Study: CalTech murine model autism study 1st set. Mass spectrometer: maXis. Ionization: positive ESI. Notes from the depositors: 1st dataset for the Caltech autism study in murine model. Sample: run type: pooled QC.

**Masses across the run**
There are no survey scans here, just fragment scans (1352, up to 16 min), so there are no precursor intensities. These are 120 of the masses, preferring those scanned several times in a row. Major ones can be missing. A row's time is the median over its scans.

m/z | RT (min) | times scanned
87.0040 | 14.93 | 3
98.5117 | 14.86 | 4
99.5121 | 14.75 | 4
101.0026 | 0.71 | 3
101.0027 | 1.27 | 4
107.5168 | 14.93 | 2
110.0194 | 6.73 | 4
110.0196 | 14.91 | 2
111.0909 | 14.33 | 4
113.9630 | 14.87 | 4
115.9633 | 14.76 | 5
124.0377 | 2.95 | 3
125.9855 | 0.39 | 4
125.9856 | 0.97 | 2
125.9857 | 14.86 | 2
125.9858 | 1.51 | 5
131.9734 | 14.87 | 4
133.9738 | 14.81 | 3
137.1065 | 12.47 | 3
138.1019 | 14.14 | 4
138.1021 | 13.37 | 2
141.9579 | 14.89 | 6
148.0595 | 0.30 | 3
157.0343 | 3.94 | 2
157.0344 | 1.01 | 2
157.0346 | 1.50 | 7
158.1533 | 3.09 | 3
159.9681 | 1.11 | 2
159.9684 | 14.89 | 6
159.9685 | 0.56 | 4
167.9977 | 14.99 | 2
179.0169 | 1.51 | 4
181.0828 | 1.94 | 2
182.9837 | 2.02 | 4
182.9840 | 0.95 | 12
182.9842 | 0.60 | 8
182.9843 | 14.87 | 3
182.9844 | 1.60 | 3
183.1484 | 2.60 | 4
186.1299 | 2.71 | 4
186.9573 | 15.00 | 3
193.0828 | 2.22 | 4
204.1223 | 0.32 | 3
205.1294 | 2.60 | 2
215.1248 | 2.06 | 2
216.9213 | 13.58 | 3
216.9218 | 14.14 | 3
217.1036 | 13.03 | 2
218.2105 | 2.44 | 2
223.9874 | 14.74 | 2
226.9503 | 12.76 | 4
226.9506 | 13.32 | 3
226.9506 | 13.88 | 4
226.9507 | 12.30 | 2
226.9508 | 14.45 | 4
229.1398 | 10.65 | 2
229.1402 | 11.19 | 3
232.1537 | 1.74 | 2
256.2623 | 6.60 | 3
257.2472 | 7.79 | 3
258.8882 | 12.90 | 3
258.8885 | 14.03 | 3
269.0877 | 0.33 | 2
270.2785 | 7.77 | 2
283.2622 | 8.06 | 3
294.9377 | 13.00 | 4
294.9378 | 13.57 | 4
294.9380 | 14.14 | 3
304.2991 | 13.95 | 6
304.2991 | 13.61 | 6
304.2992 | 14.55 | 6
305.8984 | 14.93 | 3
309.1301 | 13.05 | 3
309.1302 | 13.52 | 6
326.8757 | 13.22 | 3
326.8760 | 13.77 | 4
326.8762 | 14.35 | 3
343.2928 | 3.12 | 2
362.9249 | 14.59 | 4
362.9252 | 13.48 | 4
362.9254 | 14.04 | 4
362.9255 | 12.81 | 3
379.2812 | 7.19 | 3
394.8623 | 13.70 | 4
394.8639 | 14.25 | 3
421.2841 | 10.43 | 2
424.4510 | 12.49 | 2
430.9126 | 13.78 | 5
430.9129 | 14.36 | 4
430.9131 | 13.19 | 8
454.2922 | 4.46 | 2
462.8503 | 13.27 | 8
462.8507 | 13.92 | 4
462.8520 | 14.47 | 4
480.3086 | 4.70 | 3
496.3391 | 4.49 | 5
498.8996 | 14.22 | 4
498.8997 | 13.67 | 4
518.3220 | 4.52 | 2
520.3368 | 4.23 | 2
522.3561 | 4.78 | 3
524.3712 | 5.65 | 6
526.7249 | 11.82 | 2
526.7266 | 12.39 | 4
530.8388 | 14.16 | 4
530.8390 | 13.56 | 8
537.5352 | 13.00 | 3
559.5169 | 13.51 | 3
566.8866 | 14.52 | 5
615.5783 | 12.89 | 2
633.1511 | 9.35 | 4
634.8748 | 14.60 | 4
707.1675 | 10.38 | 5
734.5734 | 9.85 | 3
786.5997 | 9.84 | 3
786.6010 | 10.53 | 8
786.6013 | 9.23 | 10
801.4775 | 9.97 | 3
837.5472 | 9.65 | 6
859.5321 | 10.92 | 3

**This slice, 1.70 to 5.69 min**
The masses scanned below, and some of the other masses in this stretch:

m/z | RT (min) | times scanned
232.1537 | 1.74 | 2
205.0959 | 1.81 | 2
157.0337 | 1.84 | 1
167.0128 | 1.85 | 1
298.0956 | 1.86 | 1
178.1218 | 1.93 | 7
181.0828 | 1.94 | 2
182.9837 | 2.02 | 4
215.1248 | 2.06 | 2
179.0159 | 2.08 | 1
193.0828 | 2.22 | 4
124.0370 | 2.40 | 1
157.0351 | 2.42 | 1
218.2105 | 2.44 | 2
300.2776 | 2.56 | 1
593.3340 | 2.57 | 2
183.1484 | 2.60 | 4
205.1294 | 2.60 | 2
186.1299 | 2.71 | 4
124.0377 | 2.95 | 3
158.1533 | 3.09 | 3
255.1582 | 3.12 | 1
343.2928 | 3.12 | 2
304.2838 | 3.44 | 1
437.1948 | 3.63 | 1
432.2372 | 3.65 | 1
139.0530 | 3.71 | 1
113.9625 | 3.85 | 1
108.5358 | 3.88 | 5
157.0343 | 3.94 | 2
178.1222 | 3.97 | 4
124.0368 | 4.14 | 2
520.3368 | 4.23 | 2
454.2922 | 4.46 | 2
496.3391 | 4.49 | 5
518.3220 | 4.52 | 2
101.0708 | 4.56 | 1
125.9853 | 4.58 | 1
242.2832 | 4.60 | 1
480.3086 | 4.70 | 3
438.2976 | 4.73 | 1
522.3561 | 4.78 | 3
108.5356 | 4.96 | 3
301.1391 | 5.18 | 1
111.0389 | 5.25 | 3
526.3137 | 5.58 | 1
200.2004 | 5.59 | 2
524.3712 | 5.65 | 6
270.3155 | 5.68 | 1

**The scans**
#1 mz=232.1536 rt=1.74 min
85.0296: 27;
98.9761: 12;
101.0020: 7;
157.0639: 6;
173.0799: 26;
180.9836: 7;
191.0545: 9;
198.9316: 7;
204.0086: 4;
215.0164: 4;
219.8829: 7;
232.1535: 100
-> Composition C11H22NO4+; not identified further.

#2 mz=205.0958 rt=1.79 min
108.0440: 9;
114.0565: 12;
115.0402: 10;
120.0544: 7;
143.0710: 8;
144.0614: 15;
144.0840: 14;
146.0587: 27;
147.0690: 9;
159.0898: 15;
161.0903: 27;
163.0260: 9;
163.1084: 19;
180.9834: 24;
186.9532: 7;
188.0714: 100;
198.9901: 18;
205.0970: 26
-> Composition C11H13N2O2+; not identified further. This scan alone may not settle the call.

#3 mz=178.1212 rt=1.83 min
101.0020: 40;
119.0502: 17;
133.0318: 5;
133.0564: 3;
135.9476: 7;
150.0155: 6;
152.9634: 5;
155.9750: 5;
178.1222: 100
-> Best ion formula, uncertain: C11H16NO+. This scan alone may not settle the call.

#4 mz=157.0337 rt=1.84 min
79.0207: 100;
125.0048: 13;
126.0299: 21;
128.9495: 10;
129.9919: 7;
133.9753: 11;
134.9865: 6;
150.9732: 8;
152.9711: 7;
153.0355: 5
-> Best ion formula, uncertain: C4H13O2S2+. This scan alone may not settle the call. (p = 0.60).
Assigned peaks: 79.0207 C2H7OS+ loss of C2H6OS

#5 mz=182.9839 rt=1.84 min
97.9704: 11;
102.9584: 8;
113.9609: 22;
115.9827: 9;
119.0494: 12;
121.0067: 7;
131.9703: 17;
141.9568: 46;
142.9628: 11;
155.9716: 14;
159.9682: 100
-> Likely inorganic or metal-containing ion. (p = 0.80)

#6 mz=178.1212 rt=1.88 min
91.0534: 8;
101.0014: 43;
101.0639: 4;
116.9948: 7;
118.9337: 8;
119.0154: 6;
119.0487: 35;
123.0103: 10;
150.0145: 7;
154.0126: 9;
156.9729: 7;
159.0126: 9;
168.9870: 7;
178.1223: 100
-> Best ion formula, uncertain: C11H16NO+. This scan alone may not settle the call.

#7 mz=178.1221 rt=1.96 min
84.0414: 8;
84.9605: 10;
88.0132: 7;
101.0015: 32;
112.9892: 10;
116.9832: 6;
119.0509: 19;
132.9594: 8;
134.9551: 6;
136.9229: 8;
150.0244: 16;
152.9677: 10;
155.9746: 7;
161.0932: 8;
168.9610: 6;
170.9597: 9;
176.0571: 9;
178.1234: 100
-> Best ion formula, uncertain: C11H16NO+. This scan alone may not settle the call.

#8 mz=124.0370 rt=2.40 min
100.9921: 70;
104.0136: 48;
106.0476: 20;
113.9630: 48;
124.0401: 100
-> Best ion formula, uncertain: C4H7NNaO2+. Another ion of the same compound would help confirm this.

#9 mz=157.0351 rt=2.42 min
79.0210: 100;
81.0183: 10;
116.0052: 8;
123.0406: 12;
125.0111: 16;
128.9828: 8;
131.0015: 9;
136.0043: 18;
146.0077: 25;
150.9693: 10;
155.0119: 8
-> Composition C4H13O2S2+; not identified further. This scan alone may not settle the call. (p = 0.95).
Assigned peaks: 79.0210 C2H7OS+ loss of C2H6OS

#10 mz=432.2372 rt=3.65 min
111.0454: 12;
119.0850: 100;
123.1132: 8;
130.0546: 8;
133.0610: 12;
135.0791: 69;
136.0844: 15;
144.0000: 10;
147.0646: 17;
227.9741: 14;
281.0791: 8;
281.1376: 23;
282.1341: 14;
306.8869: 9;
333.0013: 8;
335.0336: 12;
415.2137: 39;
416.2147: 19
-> Best ion formula, uncertain: C24H34NO6+. (p = 0.87).
Assigned peaks: 119.0850 C9H11+; 135.0791 C9H11O+; 147.0646 C6H11O4+; 281.1376 C15H21O5+; 282.1341 C14H20NO5+

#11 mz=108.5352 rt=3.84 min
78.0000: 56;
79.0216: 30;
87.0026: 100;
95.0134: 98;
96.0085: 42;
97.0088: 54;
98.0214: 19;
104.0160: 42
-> No confident formula. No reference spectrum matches.

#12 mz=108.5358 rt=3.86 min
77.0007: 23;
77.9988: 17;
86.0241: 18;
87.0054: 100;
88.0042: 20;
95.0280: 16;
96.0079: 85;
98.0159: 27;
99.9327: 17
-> No confident formula. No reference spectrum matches.

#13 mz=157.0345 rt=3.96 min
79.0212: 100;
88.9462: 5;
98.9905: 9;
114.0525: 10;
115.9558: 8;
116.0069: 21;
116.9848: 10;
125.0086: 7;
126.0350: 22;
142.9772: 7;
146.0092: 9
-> Best ion formula, uncertain: C4H13O2S2+. Another ion of the same compound would help confirm this. (p = 0.56).
Assigned peaks: 79.0212 C2H7OS+ loss of C2H6OS; 125.0086 C3H9OS2+ loss of CH4O

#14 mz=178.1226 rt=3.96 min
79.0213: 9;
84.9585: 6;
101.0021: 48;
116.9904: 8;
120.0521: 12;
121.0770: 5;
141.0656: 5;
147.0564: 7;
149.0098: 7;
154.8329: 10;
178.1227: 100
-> Best ion formula, uncertain: C11H16NO+. This scan alone may not settle the call.

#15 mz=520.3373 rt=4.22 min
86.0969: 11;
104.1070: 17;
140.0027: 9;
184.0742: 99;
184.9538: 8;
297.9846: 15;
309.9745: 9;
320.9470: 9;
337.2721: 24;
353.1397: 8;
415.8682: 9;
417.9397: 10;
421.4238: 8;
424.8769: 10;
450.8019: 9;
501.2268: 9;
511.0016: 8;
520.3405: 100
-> Lipid: LPC 18:2 (C26H50NO7P, [M+H]+).
Assigned peaks: 86.0969 C5H12N+; 104.1070 C5H14NO+; 337.2721 C21H37O3+; 520.3405 C26H51NO7P+ (precursor)

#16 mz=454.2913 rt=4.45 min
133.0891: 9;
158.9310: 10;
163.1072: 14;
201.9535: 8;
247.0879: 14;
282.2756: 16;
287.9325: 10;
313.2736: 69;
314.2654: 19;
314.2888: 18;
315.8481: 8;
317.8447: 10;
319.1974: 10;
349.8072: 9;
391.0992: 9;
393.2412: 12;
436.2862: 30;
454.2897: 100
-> Level 3: LPE 16:0 | C21H44NO7P | [M+H]+.
Assigned peaks: 133.0891 C9H11N+•; 313.2736 C19H37O3+; 393.2412 C19H38O6P+ loss of C2H7NO; 454.2897 C21H45NO7P+ (precursor)

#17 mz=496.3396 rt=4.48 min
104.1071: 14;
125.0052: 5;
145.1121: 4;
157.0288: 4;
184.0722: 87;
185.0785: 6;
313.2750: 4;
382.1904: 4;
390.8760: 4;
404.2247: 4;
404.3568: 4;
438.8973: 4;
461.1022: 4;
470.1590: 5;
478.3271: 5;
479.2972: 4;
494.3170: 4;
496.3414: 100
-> Lipid: LPC 16:0 (C24H50NO7P, [M+H]+). Branching and the place of the chain on the backbone are not determined.
Assigned peaks: 104.1071 C5H14NO+; 184.0722 C5H15NO4P+; 478.3271 C24H49NO6P+ loss of H2O; 496.3414 C24H51NO7P+ (precursor)

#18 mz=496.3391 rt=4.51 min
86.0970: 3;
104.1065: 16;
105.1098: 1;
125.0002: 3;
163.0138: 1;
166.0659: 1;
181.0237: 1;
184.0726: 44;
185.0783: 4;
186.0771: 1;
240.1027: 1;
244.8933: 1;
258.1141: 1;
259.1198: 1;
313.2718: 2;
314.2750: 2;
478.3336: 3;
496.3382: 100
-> Fragments are those of a lysophosphatidylcholine. Mass fits LPC 16:0, C24H50NO7P, as [M+H]+. The spectrum gives chain length, not branching or attachment site.
Assigned peaks: 86.0970 C5H12N+; 104.1065 C5H14NO+; 125.0002 C2H6O4P+; 184.0726 C5H15NO4P+; 313.2718 C19H37O3+; 496.3382 C24H51NO7P+ (precursor)

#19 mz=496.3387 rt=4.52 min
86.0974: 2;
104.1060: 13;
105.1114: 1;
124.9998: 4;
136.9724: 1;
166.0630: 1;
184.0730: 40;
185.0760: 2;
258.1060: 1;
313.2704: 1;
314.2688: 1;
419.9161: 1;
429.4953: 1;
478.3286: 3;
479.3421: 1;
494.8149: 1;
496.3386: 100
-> Fragments are those of a lysophosphatidylcholine. Mass fits LPC 16:0, C24H50NO7P, as [M+H]+.
Assigned peaks: 104.1060 C5H14NO+; 124.9998 C2H6O4P+; 184.0730 C5H15NO4P+; 478.3286 C24H49NO6P+ loss of H2O; 496.3386 C24H51NO7P+ (precursor)

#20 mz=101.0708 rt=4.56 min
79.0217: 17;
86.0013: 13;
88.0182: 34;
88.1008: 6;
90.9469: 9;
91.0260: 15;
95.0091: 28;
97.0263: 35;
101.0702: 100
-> Best ion formula, uncertain: C4H9N2O+. Much of the strong signal is not assigned to this ion.

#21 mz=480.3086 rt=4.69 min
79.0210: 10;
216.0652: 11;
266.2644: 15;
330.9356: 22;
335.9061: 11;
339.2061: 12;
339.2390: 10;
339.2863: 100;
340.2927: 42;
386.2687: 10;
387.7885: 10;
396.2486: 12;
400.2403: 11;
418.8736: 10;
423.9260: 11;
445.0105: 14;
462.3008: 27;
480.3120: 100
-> [M+H]+ of LPE 18:1, C23H46NO7P (rule-based lipid annotation).
Assigned peaks: 339.2863 C21H39O3+; 396.2486 C18H39NO6P+ loss of C5H8O; 480.3120 C23H47NO7P+ (precursor)

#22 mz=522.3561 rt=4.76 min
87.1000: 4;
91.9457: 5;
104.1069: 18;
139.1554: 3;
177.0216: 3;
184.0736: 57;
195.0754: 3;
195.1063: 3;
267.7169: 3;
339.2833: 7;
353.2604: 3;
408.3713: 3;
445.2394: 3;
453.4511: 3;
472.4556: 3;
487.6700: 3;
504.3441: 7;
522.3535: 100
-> Fragments are those of a lysophosphatidylcholine. Mass fits LPC 18:1, C26H52NO7P, as [M+H]+. The chain is known only by its carbons and double bonds.
Assigned peaks: 104.1069 C5H14NO+; 504.3441 C26H51NO6P+ loss of H2O; 522.3535 C26H53NO7P+ (precursor)

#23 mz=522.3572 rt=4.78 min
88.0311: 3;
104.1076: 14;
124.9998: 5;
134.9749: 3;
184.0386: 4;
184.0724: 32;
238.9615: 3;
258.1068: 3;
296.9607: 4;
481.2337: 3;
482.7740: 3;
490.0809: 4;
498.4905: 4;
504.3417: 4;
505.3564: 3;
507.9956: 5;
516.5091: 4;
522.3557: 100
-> [M+H]+ of LPC 18:1, C26H52NO7P (rule-based lipid annotation).
Assigned peaks: 104.1076 C5H14NO+; 124.9998 C2H6O4P+; 184.0724 C5H15NO4P+; 504.3417 C26H51NO6P+ loss of H2O; 522.3557 C26H53NO7P+ (precursor)

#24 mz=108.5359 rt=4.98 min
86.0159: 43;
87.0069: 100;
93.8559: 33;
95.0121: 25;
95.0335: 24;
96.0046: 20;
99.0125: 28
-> No confident formula. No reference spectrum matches.

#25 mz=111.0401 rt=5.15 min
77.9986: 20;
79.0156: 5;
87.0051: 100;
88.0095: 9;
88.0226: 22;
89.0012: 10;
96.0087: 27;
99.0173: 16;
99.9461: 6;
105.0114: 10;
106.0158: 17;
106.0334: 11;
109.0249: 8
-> No confident formula. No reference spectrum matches.

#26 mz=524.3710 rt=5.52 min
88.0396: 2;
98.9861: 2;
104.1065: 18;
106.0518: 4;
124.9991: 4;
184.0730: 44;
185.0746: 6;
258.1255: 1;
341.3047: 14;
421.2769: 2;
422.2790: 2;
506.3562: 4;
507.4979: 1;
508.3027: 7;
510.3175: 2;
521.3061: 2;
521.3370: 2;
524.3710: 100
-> LPC 18:0, C26H54NO7P, [M+H]+; lysophosphatidylcholine by its class-specific fragments.
Assigned peaks: 88.0396 C3H6NO2+; 104.1065 C5H14NO+; 124.9991 C2H6O4P+; 184.0730 C5H15NO4P+; 341.3047 C21H41O3+; 422.2790 C24H41NO3P+; 506.3562 C26H53NO6P+ loss of H2O; 524.3710 C26H55NO7P+ (precursor)

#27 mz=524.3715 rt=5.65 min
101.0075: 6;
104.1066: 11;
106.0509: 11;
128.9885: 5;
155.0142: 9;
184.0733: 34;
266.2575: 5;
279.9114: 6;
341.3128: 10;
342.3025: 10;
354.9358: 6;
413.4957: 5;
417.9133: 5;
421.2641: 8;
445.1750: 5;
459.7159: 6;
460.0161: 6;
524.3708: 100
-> Level 3: LPC 18:0 | C26H54NO7P | [M+H]+. Branching and the place of the chain on the backbone are not determined.
Assigned peaks: 104.1066 C5H14NO+; 184.0733 C5H15NO4P+; 524.3708 C26H55NO7P+ (precursor)

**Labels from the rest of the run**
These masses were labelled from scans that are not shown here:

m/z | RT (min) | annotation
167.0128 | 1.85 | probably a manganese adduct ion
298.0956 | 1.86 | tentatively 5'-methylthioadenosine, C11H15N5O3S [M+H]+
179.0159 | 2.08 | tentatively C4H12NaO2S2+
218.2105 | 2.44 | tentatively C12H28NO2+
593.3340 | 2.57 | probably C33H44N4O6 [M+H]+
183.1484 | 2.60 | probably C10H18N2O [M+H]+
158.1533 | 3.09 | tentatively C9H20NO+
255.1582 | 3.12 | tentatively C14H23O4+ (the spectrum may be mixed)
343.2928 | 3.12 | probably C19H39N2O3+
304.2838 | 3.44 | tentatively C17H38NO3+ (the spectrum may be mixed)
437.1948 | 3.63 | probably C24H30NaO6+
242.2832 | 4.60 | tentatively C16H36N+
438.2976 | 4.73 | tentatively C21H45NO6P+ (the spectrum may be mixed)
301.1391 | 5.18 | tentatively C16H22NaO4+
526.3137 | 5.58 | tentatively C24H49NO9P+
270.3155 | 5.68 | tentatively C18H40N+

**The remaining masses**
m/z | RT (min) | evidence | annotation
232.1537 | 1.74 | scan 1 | probably C11H22NO4+
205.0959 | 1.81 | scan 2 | probably C11H13N2O2+
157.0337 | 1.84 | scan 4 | tentatively C4H13O2S2+
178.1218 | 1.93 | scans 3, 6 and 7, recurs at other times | tentatively C11H16NO+ (perhaps background, or a peak's tail)
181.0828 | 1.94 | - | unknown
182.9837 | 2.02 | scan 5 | probably an inorganic or metal-containing ion
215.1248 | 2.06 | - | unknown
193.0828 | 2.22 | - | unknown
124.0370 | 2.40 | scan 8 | tentatively C4H7NNaO2+
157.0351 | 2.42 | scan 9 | probably C4H13O2S2+
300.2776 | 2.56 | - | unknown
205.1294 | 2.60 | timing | probably [M+Na]+ of the molecule that gives 183.1484 (C10H18N2O)
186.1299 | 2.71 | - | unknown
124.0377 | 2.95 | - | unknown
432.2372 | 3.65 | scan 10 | tentatively C24H34NO6+
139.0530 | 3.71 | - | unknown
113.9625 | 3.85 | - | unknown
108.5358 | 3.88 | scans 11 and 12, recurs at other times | unknown (perhaps background, or a peak's tail)
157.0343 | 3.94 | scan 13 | tentatively C4H13O2S2+
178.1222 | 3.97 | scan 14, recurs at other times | tentatively C11H16NO+ (perhaps background, or a peak's tail)
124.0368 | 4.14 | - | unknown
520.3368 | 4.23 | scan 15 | LPC 18:2, C26H50NO7P [M+H]+
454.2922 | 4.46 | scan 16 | LPE 16:0, C21H44NO7P [M+H]+
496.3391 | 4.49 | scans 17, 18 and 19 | LPC 16:0, C24H50NO7P [M+H]+
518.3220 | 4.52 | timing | probably [M+Na]+ of the molecule that gives 496.3391 (LPC 16:0)
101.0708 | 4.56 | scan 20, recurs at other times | tentatively C4H9N2O+ (the spectrum may be mixed) (perhaps background, or a peak's tail)
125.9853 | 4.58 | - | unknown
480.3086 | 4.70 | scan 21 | LPE 18:1, C23H46NO7P [M+H]+
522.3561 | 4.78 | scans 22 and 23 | LPC 18:1, C26H52NO7P [M+H]+
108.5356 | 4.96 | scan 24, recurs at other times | unknown (perhaps background, or a peak's tail)
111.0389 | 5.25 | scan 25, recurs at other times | unknown (perhaps background, or a peak's tail)
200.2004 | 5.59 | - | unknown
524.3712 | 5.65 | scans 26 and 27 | LPC 18:0, C26H54NO7P [M+H]+

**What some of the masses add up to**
- At 2.60 min, 2 masses probably come from one molecule, C10H18N2O: 183.1484 [M+H]+ and 205.1294 [M+Na]+.
- At 4.49 min, 2 masses probably come from one molecule, LPC 16:0 (C24H50NO7P): 496.3391 [M+H]+ and 518.3220 [M+Na]+.